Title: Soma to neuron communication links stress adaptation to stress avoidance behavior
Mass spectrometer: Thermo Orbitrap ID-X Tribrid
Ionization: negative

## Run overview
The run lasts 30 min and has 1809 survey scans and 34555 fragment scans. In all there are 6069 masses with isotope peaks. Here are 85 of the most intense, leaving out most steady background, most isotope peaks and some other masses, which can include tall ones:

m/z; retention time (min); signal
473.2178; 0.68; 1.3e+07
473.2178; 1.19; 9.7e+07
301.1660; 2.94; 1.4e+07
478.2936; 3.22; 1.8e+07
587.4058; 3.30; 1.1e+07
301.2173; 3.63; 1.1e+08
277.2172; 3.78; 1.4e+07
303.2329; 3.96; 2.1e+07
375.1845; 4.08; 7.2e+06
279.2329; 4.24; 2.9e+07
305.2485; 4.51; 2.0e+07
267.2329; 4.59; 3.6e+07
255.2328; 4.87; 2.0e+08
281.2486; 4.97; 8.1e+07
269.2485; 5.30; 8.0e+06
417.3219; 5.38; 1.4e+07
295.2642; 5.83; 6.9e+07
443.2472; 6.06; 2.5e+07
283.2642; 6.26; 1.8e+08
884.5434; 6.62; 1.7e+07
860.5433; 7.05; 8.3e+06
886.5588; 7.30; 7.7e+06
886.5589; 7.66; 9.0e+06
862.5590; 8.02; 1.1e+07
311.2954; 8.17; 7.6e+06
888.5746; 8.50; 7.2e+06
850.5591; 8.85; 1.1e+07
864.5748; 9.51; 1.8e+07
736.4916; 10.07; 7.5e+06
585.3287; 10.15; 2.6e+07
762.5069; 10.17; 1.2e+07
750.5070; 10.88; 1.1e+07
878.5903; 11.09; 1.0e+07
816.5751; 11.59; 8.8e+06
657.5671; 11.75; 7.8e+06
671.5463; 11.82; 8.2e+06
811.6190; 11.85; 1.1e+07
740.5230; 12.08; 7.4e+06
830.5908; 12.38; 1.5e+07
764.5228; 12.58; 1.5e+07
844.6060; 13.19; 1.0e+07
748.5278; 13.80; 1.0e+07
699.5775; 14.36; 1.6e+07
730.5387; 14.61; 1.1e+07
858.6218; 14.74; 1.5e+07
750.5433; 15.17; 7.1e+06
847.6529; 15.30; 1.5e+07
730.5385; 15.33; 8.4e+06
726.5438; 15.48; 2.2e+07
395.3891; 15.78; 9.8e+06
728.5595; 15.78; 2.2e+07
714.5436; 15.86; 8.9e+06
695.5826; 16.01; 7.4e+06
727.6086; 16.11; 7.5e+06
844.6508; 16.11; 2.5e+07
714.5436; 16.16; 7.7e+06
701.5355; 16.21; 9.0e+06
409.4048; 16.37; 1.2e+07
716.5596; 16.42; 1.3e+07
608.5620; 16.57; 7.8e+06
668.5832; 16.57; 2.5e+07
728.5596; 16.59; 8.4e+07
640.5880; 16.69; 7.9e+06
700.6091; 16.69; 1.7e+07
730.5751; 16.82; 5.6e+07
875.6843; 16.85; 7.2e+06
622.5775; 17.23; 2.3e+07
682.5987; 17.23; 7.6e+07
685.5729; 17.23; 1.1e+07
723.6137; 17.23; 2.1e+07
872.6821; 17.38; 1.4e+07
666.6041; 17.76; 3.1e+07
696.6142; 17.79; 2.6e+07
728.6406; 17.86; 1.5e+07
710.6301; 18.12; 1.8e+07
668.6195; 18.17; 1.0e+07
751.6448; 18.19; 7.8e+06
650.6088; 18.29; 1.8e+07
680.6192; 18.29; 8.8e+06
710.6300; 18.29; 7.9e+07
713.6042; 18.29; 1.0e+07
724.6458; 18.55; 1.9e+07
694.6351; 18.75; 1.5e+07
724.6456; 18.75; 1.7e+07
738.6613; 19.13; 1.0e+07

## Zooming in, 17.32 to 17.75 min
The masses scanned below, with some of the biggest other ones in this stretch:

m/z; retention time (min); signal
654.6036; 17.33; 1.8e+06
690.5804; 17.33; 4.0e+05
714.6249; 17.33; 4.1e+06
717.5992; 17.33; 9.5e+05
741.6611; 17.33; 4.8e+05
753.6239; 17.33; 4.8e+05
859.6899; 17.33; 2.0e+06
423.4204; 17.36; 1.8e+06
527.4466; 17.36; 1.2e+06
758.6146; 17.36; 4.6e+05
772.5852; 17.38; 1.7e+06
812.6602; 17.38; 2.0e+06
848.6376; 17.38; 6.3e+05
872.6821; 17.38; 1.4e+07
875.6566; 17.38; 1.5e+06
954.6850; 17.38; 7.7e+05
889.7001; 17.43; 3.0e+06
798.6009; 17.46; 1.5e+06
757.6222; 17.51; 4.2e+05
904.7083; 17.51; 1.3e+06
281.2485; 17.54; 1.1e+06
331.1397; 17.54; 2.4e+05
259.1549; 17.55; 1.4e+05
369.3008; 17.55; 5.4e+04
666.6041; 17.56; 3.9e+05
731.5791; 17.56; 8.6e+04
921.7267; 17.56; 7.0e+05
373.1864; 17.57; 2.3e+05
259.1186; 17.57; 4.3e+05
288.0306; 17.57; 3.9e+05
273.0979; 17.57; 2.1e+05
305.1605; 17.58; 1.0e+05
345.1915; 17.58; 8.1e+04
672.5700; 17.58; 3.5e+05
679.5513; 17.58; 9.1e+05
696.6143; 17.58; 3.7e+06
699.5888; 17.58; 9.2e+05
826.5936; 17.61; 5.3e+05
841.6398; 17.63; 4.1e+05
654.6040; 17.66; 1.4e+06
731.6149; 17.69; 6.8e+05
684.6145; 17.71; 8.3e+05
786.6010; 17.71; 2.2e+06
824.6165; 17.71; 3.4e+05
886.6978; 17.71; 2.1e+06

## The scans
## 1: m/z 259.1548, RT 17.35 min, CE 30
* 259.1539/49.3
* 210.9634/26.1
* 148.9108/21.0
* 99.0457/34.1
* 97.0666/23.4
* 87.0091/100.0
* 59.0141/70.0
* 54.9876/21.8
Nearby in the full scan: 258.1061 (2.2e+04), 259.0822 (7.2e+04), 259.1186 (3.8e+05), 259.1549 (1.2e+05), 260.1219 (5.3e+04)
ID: Ion C13H23O5-, likely [M+HCOO]- of C12H22O3; structure open. (p = 0.70) The spectrum may be mixed.
Peak assignments: 59.0141: C2H3O2-; 87.0091: C3H3O3-; 97.0666: C6H9O-; 99.0457: C5H7O2-; 259.1539: C13H23O5- (precursor)

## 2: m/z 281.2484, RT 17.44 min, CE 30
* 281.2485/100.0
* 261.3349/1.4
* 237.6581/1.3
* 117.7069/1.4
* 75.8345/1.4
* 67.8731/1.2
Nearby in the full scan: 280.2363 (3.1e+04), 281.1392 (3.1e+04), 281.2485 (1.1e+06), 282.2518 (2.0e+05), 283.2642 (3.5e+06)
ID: Ion formula probably C18H33O2-. This scan alone may not settle the call.

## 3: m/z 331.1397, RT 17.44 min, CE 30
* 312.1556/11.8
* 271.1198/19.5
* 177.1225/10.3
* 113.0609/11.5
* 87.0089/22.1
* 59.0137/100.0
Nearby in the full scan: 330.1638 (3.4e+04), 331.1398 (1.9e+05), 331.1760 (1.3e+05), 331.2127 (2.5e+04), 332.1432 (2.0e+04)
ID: Composition C15H23O8-; not identified further. (p = 0.99).
Peak assignments: 59.0137: C2H3O2-; 87.0089: C3H3O3-; 113.0609: C6H9O2-

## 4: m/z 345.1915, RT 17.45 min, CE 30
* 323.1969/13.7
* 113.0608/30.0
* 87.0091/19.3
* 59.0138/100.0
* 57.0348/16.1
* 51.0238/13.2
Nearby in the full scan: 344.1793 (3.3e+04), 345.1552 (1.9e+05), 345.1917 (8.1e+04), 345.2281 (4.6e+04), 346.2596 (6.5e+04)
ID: Composition C17H29O7-; not identified further. (p = 0.98).
Peak assignments: 51.0238: C4H3-; 57.0348: C3H5O-; 59.0138: C2H3O2-; 87.0091: C3H3O3-; 113.0608: C6H9O2-

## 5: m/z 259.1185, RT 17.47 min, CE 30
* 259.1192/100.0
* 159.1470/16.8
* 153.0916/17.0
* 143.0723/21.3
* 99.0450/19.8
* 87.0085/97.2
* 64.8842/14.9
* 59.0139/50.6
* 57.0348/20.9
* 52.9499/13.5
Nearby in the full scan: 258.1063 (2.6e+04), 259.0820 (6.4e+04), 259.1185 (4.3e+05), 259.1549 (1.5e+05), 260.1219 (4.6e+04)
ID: Composition C12H19O6-; not identified further. (p = 1.00).
Peak assignments: 57.0348: C3H5O-; 59.0139: C2H3O2-; 87.0085: C3H3O3-; 99.0450: C5H7O2-; 143.0723: C7H11O3-; 153.0916: C9H13O2-; 259.1192: C12H19O6- (precursor)

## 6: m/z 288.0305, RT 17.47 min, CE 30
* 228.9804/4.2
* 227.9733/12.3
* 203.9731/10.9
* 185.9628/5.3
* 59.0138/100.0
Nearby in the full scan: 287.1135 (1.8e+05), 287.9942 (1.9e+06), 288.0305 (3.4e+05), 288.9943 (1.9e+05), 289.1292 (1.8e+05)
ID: Candidate ion formulas, none certain: C11H12Cl2N3O2-, score 0.21. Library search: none. The spectrum may be mixed.

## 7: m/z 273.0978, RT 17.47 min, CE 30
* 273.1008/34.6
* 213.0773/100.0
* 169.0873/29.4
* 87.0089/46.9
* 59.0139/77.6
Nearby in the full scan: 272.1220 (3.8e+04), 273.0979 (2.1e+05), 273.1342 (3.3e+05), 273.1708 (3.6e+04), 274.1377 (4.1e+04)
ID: Composition C12H17O7-; not identified further. (p = 0.99).
Peak assignments: 59.0139: C2H3O2-; 87.0089: C3H3O3-; 169.0873: C9H13O3-; 213.0773: C10H13O5- loss of C2H4O2; 273.1008: C12H17O7- (precursor)

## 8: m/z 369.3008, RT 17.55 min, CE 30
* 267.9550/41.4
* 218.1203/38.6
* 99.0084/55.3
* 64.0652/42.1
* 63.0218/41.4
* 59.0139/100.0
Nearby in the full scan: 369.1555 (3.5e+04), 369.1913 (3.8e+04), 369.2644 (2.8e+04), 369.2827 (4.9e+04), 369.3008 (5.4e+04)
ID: Ion formula probably C22H41O4-. The spectrum may be mixed.

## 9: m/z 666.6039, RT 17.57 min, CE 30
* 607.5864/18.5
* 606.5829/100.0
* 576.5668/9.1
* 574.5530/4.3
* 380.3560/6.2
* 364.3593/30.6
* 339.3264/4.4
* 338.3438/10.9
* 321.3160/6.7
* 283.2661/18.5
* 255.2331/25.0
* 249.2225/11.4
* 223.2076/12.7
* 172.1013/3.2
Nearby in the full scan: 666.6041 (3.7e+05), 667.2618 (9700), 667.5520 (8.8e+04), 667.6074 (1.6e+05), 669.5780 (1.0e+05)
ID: Composition C41H80NO5-; not identified further. (p = 0.99). Likely class: Sphingolipids.
Peak assignments: 223.2076: C15H27O-; 249.2225: C17H29O-; 255.2331: C16H31O2-; 321.3160: C22H41O-; 338.3438: C22H44NO-; 339.3264: C22H43O2-; 364.3593: C24H46NO-; 606.5829: C39H76NO3- loss of C2H4O2

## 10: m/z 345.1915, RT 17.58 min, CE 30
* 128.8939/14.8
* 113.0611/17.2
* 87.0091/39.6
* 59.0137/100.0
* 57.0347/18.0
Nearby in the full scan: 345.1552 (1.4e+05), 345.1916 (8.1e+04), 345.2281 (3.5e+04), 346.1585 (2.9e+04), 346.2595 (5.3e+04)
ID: Composition C17H29O7-; not identified further. (p = 0.98).
Peak assignments: 57.0347: C3H5O-; 59.0137: C2H3O2-; 87.0091: C3H3O3-; 113.0611: C6H9O2-

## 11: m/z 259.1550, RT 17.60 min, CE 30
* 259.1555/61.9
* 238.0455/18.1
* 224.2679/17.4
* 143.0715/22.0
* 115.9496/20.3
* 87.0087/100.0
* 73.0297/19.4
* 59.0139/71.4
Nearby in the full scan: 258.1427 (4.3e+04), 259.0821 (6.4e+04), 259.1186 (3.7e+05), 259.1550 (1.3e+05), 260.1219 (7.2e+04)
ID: Composition C13H23O5-; not identified further. (p = 1.00).
Peak assignments: 59.0139: C2H3O2-; 73.0297: C3H5O2-; 87.0087: C3H3O3-; 143.0715: C7H11O3-; 259.1555: C13H23O5- (precursor)

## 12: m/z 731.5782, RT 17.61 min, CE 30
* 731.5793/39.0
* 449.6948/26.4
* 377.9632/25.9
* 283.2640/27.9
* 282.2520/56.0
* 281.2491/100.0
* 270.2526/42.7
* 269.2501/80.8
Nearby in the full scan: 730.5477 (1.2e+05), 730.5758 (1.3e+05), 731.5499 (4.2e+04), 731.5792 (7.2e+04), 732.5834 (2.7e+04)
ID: Ion formula probably C41H81NO7P-. The selected precursor is its M+1 isotope peak.

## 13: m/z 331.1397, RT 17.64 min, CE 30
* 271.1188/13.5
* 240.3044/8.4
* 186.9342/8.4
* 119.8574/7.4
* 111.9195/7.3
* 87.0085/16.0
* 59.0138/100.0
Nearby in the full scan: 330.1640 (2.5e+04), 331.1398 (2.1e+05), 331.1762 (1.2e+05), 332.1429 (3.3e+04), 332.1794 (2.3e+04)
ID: Composition C15H23O8-; not identified further. (p = 0.99).
Peak assignments: 59.0138: C2H3O2-; 87.0085: C3H3O3-; 271.1188: C13H19O6- loss of C2H4O2

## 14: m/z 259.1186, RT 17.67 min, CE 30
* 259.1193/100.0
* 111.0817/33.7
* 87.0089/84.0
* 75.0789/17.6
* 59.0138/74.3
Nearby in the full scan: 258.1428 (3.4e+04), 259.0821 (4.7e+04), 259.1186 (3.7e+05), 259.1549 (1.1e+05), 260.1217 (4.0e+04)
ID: Composition C12H19O6-; not identified further. (p = 0.96).
Peak assignments: 59.0138: C2H3O2-; 87.0089: C3H3O3-; 111.0817: C7H11O-; 259.1193: C12H19O6- (precursor)
Possible structures for C12H20O6 [M-H]- (probability): 8-[(2S,4S)-2,4-dihydroxy-3-oxooxolan-2-yl]octanoic acid, O=C(O)CCCCCCCC1(O)OCC(O)C1=O 9%; CC(=O)OCCCC(O)CC1CC(O)CC(=O)O1 8%; none of these 83%

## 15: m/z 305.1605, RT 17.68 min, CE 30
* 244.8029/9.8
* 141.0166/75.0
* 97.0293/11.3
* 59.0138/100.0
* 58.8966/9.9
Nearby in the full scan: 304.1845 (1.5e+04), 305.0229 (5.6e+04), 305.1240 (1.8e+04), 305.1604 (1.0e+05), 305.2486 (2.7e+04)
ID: Composition C14H25O7-; not identified further. This ion alone may not settle the call. (p = 0.95).
Peak assignments: 59.0138: C2H3O2-; 97.0293: C5H5O2-

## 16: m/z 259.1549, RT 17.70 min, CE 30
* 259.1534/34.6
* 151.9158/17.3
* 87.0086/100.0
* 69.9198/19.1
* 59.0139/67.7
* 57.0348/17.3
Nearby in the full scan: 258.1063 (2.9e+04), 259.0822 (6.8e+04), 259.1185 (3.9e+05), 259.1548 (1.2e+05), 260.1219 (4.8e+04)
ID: Ion C13H23O5-, likely [M-H]- of C13H24O5; structure open. (p = 0.83) The spectrum may be mixed.
Peak assignments: 57.0348: C3H5O-; 59.0139: C2H3O2-; 87.0086: C3H3O3-; 259.1534: C13H23O5- (precursor)

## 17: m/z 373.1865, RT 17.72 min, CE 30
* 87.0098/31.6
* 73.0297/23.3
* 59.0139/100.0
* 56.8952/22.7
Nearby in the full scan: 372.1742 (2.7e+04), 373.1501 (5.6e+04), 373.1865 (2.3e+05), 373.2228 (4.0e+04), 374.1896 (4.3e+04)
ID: Composition C18H29O8-; not identified further. (p = 0.93).
Peak assignments: 59.0139: C2H3O2-; 73.0297: C3H5O2-

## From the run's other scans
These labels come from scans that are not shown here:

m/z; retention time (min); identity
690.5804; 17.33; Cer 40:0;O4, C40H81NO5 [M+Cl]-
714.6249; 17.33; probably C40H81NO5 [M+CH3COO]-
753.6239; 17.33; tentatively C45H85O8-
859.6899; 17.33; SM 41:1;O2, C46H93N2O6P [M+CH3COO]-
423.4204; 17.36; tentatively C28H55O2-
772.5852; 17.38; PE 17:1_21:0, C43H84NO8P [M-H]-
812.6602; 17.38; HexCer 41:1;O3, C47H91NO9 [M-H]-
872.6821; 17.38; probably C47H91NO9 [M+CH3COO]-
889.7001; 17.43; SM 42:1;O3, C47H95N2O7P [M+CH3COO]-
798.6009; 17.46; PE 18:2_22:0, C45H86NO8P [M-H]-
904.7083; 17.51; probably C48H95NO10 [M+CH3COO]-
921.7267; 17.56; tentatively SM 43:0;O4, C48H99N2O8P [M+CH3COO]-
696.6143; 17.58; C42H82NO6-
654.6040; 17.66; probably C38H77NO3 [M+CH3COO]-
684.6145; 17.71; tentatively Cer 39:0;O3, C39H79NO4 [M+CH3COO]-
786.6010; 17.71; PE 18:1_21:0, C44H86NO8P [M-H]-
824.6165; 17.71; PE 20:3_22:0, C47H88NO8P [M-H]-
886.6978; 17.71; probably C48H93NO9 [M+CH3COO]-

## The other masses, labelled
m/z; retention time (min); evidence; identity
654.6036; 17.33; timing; probably [M-H]- of the molecule that gives 690.5804 (Cer 40:0;O4)
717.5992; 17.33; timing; probably [M+NO3]- of the molecule that gives 690.5804 (Cer 40:0;O4)
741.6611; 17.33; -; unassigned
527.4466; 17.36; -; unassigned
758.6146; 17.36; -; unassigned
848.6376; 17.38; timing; probably [M+Cl]- of the molecule that gives 812.6602 (HexCer 41:1;O3)
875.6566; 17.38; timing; probably [M+NO3]- of the molecule that gives 812.6602 (HexCer 41:1;O3)
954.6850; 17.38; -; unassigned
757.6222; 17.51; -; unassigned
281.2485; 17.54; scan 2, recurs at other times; tentatively C18H33O2- (perhaps background, or a peak's tail)
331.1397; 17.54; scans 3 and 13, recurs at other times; C15H23O8- (perhaps background, or a peak's tail)
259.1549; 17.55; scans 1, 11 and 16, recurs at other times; probably C12H22O3 [M+HCOO]- (the spectrum may be mixed) (perhaps background, or a peak's tail)
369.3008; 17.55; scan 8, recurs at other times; tentatively C22H41O4- (the spectrum may be mixed) (perhaps background, or a peak's tail)
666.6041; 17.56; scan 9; C41H80NO5-
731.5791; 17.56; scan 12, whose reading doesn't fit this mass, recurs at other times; unassigned (perhaps background, or a peak's tail)
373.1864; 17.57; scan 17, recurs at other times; C18H29O8- (perhaps background, or a peak's tail)
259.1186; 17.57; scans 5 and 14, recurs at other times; C12H19O6- (perhaps background, or a peak's tail)
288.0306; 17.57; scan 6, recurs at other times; unassigned (perhaps background, or a peak's tail)
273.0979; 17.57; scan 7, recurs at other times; C12H17O7- (perhaps background, or a peak's tail)
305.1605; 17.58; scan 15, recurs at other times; probably C14H25O7- (perhaps background, or a peak's tail)
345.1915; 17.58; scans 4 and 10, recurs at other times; C17H29O7- (perhaps background, or a peak's tail)
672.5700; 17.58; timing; probably [M+Cl]- of the molecule that gives 696.6143 (C40H79NO4)
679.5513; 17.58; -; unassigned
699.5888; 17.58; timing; probably [M+NO3]- of the molecule that gives 696.6143 (C40H79NO4)
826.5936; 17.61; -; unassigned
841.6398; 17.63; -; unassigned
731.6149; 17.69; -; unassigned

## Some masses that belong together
- At 17.33 min, 3 masses probably come from one molecule, Cer 40:0;O4 (C40H81NO5): 690.5804 [M+Cl]-, 654.6036 [M-H]- and 717.5992 [M+NO3]-.
- At 17.38 min, 3 masses probably come from one molecule, HexCer 41:1;O3 (C47H91NO9): 812.6602 [M-H]-, 848.6376 [M+Cl]- and 875.6566 [M+NO3]-.
- At 17.58 min, 3 masses probably come from one molecule, C40H79NO4: 696.6143 [M+CH3COO]-, 672.5700 [M+Cl]- and 699.5888 [M+NO3]-.